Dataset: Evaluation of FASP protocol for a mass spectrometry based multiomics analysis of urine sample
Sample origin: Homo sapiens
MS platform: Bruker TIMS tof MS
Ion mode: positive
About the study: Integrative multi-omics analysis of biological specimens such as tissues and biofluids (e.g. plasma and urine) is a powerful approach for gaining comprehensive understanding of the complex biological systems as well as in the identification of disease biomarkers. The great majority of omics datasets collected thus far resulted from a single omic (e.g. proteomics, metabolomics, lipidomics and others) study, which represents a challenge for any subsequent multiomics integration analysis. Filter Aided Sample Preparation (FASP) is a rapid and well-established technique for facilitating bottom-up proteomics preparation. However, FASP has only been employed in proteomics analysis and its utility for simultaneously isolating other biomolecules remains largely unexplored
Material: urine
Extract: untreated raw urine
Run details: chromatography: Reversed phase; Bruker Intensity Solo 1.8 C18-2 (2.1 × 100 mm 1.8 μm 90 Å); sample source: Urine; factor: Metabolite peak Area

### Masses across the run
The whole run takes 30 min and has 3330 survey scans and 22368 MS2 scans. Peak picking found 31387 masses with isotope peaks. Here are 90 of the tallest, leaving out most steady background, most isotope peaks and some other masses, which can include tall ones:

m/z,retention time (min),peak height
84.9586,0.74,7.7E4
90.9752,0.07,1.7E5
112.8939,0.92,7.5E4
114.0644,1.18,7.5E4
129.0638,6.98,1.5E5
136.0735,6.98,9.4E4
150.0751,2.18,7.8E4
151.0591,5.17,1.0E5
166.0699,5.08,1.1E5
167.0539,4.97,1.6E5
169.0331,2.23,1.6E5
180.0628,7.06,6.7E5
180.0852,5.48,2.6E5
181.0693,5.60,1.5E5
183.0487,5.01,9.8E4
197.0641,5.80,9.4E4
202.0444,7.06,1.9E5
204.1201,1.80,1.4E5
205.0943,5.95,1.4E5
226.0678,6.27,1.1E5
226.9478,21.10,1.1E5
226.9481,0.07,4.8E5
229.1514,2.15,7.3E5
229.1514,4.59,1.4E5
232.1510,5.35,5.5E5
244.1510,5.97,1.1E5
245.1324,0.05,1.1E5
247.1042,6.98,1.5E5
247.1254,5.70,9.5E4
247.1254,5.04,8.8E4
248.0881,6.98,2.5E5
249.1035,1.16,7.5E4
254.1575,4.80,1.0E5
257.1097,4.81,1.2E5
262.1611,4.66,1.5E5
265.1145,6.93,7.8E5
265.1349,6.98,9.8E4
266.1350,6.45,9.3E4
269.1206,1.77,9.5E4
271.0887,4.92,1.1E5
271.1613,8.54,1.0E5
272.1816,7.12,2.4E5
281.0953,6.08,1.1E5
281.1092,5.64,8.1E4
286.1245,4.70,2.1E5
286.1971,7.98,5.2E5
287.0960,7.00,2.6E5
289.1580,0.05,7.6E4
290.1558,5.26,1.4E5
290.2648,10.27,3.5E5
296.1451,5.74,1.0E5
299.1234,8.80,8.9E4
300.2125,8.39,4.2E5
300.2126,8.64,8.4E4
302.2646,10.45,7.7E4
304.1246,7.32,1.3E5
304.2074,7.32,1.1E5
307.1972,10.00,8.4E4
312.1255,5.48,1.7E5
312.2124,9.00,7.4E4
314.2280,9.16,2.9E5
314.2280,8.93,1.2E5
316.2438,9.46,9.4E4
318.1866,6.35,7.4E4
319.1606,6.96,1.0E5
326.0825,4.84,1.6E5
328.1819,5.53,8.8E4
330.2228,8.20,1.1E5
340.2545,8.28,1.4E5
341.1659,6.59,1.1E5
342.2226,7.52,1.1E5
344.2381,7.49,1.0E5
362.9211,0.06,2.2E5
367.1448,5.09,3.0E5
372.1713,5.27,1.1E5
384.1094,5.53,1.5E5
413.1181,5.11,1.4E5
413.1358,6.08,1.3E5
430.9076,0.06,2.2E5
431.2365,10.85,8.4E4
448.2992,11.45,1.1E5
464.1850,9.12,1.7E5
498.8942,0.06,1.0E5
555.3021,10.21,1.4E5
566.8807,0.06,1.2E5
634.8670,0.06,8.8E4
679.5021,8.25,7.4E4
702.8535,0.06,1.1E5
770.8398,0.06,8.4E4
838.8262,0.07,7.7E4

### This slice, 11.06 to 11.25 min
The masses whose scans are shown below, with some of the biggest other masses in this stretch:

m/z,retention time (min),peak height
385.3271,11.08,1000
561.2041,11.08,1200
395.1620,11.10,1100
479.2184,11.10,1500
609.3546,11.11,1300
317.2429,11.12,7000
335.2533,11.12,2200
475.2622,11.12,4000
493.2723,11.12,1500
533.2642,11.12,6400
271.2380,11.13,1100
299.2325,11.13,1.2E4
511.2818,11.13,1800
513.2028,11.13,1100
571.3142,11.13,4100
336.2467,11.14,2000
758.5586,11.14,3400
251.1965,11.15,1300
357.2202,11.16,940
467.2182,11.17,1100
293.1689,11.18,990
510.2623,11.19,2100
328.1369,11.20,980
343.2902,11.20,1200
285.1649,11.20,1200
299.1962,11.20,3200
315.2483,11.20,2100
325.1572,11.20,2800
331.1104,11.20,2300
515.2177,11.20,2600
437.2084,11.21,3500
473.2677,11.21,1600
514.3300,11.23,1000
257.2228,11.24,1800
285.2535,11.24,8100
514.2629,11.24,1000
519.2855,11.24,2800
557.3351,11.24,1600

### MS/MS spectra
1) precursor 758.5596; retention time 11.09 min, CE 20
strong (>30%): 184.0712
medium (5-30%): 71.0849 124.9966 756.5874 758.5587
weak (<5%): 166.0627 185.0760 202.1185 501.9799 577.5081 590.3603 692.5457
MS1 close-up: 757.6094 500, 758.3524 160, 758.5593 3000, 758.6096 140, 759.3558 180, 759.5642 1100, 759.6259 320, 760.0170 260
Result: Tentatively the lipid PC 34:2 (C42H80NO8P, [M+H]+). Confidence 0.53.
Peak formulas, by exact mass:
71.0849 C5H11+
184.0712 C5H15NO4P+
758.5587 C42H81NO8P+ (precursor)

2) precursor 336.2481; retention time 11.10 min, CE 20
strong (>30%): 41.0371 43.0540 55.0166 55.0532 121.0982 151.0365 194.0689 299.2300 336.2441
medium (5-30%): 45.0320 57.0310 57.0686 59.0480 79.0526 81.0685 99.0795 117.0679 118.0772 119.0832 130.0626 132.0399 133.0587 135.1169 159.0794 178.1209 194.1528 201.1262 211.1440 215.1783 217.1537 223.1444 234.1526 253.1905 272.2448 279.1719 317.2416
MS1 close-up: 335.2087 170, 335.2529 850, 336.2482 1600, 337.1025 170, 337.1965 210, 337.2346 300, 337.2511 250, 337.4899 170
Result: Fragments with one fitting formula: 135.1169 C10H15+, 59.0480 C3H7O+, 57.0686 C4H9+, 55.0532 C4H7+, 55.0166 C3H3O+, 45.0320 C2H5O+, 43.0540 C3H7+, 41.0371 C3H5+.

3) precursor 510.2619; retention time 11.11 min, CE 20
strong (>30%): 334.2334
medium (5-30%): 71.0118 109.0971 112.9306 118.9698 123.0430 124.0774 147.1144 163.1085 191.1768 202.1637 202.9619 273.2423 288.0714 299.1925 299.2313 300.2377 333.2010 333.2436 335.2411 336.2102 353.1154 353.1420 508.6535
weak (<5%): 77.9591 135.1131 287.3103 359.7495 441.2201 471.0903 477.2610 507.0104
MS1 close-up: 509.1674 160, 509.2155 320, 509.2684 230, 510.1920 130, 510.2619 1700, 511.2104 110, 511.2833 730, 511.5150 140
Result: Best ion formula, uncertain: C26H40NO9+. A better scan would help confirm this. Confidence 0.77.
Peak formulas, by exact mass:
71.0118 C3H3O2+
123.0430 C7H7O2+
147.1144 C11H15+
191.1768 C14H23+
273.2423 C16H33O3+
288.0714 C11H14NO8+
333.2010 C20H29O4+
335.2411 C17H35O6+

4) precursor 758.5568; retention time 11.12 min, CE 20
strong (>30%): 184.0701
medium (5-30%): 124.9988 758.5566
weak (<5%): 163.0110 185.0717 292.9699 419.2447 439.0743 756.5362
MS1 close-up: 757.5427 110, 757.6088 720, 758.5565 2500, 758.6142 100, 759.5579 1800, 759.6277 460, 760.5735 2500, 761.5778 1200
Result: The ion is C42H81NO8P+. Confidence 1.00.
Peak formulas, by exact mass:
124.9988 C2H6O4P+
758.5566 C42H81NO8P+ (precursor)

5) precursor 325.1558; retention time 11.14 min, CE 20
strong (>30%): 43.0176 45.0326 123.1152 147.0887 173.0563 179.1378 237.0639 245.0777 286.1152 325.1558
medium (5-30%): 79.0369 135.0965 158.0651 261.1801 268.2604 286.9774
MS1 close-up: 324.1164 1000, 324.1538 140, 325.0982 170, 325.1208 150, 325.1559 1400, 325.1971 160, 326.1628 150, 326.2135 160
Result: Fragments with one fitting formula: 79.0369 C2H7O3+, 45.0326 C2H5O+, 43.0176 C2H3O+.

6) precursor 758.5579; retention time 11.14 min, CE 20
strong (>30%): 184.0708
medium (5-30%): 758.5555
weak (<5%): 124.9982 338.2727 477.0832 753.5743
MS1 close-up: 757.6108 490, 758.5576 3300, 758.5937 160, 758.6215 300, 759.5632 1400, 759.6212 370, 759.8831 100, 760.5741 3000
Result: Best ion formula, uncertain: C42H81NO8P+. Confidence 0.72.
Peak formulas, by exact mass:
184.0708 C5H15NO4P+

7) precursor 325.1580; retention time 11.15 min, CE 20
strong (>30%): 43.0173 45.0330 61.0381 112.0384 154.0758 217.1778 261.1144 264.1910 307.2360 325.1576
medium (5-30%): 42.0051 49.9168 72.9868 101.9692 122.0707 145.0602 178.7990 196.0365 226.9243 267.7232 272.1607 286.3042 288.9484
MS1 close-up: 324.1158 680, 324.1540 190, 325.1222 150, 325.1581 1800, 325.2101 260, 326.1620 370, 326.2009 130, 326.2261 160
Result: Fragments with one fitting formula: 45.0330 C2H5O+, 43.0173 C2H3O+.

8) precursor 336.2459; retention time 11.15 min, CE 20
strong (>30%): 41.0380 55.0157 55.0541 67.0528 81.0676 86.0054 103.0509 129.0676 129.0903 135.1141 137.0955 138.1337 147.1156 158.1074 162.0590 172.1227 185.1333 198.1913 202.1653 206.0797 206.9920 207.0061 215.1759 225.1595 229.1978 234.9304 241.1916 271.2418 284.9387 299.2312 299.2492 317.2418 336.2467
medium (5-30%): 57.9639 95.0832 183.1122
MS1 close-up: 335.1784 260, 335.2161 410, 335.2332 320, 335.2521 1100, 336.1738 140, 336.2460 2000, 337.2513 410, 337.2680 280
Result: Fragments with one fitting formula: 55.0541 C4H7+, 55.0157 C3H3O+, 41.0380 C3H5+.

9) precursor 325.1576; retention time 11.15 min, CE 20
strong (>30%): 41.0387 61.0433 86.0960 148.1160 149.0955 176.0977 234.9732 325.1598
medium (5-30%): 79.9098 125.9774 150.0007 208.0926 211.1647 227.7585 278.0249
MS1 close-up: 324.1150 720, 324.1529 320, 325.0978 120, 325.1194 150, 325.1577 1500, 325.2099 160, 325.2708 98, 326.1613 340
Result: Fragments with one fitting formula: 86.0960 C5H12N+, 41.0387 C3H5+.

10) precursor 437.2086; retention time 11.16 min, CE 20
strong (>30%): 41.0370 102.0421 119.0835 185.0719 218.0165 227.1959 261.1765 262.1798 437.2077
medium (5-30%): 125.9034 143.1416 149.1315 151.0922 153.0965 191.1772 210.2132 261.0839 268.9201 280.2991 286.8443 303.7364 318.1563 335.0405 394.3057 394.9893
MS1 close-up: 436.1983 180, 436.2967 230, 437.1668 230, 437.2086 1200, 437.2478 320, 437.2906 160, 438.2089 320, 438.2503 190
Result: Best ion formula, uncertain: C21H34NaO8+. A better scan would help confirm this.

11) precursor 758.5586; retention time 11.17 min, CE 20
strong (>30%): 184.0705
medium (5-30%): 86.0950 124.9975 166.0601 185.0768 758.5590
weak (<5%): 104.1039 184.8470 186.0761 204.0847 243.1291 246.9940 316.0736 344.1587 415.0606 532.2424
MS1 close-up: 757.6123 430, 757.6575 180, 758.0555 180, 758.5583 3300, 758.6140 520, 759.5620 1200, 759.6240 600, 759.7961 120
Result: Tentatively the lipid PC 34:2 (C42H80NO8P, [M+H]+). Confidence 0.52.
Peak formulas, by exact mass:
86.0950 C5H12N+
124.9975 C2H6O4P+
166.0601 C5H13NO3P+
184.0705 C5H15NO4P+
758.5590 C42H81NO8P+ (precursor)

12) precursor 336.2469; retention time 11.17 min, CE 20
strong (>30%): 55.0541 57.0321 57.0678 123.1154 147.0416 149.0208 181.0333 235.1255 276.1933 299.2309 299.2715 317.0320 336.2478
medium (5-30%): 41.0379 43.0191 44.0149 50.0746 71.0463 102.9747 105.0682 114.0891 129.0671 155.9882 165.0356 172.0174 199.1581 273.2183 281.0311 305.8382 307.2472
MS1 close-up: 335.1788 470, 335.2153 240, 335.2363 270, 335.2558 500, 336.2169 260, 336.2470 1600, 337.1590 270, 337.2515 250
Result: Best ion formula, uncertain: C20H34NO3+. Another ion of the same compound would help confirm this. Confidence 0.56.
Peak formulas, by exact mass:
41.0379 C3H5+
43.0191 C2H3O+
55.0541 C4H7+
57.0321 C3H5O+
57.0678 C4H9+
105.0682 C8H9+
123.1154 C9H15+
147.0416 C9H7O2+
149.0208 C8H5O3+
273.2183 C19H29O+ loss of CH5NO2
276.1933 C17H26NO2+ loss of C3H8O
336.2478 C20H34NO3+ (precursor)

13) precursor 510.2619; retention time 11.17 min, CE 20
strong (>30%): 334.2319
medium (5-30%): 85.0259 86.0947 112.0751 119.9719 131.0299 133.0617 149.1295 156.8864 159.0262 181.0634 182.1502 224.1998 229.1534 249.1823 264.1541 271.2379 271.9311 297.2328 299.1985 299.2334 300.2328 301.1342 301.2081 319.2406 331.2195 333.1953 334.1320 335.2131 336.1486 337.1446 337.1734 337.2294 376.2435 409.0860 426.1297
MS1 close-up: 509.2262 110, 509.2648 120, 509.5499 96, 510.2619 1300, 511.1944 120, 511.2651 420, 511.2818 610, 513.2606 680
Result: Best ion formula, uncertain: C26H40NO9+. A better scan would help confirm this. Confidence 0.77.
Peak formulas, by exact mass:
86.0947 C5H12N+
112.0751 C6H10NO+
159.0262 C6H7O5+
181.0634 C13H9O+
224.1998 C14H26NO+
249.1823 C16H25O2+
271.2379 C20H31+
299.1985 C20H27O2+
299.2334 C21H31O+
300.2328 C20H30NO+
319.2406 C24H31+
337.1446 C14H25O9+

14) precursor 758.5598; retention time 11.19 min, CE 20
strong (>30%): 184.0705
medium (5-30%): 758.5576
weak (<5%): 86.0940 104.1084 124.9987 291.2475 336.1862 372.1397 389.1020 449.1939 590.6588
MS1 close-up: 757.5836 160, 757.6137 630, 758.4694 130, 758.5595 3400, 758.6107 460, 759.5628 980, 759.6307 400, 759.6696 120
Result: [M+H]+ of PC 34:2, C42H80NO8P. Confidence 0.97.
Peak formulas, by exact mass:
104.1084 C5H14NO+
184.0705 C5H15NO4P+
758.5576 C42H81NO8P+ (precursor)

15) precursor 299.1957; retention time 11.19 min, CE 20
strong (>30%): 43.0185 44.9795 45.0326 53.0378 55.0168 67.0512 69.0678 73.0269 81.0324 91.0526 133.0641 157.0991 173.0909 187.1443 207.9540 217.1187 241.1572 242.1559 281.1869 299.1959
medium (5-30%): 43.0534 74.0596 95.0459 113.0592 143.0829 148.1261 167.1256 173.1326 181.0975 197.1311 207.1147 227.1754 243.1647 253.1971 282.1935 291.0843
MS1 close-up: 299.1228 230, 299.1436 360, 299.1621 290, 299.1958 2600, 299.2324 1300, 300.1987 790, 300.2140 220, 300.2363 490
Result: Best ion formula, uncertain: C20H27O2+. A better scan would help confirm this. Confidence 0.78. The spectrum may be mixed.
Peak formulas, by exact mass:
43.0185 C2H3O+
43.0534 C3H7+
45.0326 C2H5O+
53.0378 C4H5+
55.0168 C3H3O+
69.0678 C5H9+
73.0269 C3H5O2+
81.0324 C5H5O+
91.0526 C7H7+
113.0592 C6H9O2+
133.0641 C9H9O+
143.0829 C11H11+
157.0991 C12H13+
173.1326 C13H17+
197.1311 C15H17+
217.1187 C14H17O2+ loss of C6H10
241.1572 C17H21O+ loss of C3H6O
281.1869 C20H25O+ loss of H2O
299.1959 C20H27O2+ (precursor)
Structure candidates, most likely first:
15-deoxy-PGJ2, CCCCCC=CC=C1C(=O)C=CC1CC=CCCCC(=O)O as [M+H-H2O]+ 0.06
Norethynodrel, C#CC1(O)CCC2C3CCC4=C(CCC(=O)C4)C3CCC21C as [M+H]+ 0.04
none of these 0.90

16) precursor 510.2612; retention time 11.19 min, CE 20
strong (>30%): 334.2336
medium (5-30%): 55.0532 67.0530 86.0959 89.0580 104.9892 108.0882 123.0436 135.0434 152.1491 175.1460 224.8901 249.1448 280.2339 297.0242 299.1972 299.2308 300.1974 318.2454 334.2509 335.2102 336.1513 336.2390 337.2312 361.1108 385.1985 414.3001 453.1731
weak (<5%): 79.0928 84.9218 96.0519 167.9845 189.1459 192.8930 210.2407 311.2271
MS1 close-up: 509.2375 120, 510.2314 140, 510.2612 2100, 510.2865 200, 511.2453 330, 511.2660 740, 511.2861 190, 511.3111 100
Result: Best ion formula, uncertain: C26H40NO9+. A better scan would help confirm this. Confidence 0.76.
Peak formulas, by exact mass:
55.0532 C4H7+
67.0530 C5H7+
86.0959 C5H12N+
89.0580 C4H9O2+
123.0436 C7H7O2+
135.0434 C8H7O2+
175.1460 C13H19+
249.1448 C15H21O3+
297.0242 C12H9O9+
299.1972 C20H27O2+
300.1974 C19H26NO2+
334.2509 C24H32N+
336.2390 C16H34NO6+
385.1985 C23H29O5+

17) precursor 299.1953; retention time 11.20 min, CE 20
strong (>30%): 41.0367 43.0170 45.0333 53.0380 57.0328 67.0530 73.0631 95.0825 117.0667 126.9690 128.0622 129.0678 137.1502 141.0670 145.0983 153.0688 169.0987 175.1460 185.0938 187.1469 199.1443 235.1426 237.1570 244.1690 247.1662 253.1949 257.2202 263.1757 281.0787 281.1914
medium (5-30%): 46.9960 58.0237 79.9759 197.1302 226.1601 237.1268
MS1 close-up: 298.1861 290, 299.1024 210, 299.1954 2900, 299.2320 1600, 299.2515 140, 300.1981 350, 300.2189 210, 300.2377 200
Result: Best ion formula, uncertain: C20H27O2+. A better scan would help confirm this. Confidence 0.79.
Peak formulas, by exact mass:
41.0367 C3H5+
43.0170 C2H3O+
45.0333 C2H5O+
53.0380 C4H5+
57.0328 C3H5O+
67.0530 C5H7+
73.0631 C4H9O+
129.0678 C10H9+
153.0688 C12H9+
169.0987 C13H13+
175.1460 C13H19+
185.0938 C13H13O+
187.1469 C14H19+
197.1302 C15H17+
237.1268 C17H17O+
247.1662 C16H23O2+ loss of C4H4
253.1949 C19H25+ loss of CH2O2
263.1757 C20H23+ loss of 2 H2O
281.1914 C20H25O+ loss of H2O
Structure candidates for C20H26O2 [M+H]+, most likely first:
Norethynodrel, C#CC1(O)CCC2C3CCC4=C(CCC(=O)C4)C3CCC21C 0.06
Norethindrone, C#CC1(O)CCC2C3CCC4=CC(=O)CCC4C3CCC21C 0.06
none of these 0.88

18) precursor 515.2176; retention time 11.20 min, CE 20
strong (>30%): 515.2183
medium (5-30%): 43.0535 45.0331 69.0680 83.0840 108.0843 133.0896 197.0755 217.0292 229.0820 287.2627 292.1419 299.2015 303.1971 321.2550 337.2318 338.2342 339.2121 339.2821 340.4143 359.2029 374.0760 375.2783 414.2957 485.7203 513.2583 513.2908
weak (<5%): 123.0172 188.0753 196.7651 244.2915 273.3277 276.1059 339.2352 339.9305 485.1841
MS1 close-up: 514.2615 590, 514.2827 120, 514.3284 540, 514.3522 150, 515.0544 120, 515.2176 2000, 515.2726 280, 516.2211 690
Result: Best ion formula, uncertain: C26H36NaO9+. Another ion of the same compound would help confirm this.

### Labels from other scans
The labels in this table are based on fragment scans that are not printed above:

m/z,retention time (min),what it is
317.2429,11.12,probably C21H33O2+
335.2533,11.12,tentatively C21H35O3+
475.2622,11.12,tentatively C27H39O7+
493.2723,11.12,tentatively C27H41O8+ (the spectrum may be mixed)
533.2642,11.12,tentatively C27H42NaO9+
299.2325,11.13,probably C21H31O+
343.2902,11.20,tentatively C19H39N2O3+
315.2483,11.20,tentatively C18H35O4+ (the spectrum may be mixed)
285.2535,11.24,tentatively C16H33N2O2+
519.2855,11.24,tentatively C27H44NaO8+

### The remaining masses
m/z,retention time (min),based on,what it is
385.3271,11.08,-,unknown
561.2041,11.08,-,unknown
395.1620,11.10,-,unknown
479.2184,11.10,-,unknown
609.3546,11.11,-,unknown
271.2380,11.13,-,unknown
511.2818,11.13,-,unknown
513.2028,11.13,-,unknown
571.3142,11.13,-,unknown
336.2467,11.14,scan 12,tentatively C20H34NO3+
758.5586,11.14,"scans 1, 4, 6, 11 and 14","PC 34:2, C42H80NO8P [M+H]+"
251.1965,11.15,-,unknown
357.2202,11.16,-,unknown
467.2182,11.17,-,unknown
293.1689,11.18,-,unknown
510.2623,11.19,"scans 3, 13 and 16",tentatively C26H40NO9+
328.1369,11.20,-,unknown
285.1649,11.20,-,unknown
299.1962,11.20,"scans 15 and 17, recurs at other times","tentatively C20H27O2+ (the spectrum may be mixed) (perhaps background, or a peak's tail)"
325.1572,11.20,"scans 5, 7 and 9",unknown
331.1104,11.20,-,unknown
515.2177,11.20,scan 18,tentatively C26H36NaO9+
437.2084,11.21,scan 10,tentatively C21H34NaO8+
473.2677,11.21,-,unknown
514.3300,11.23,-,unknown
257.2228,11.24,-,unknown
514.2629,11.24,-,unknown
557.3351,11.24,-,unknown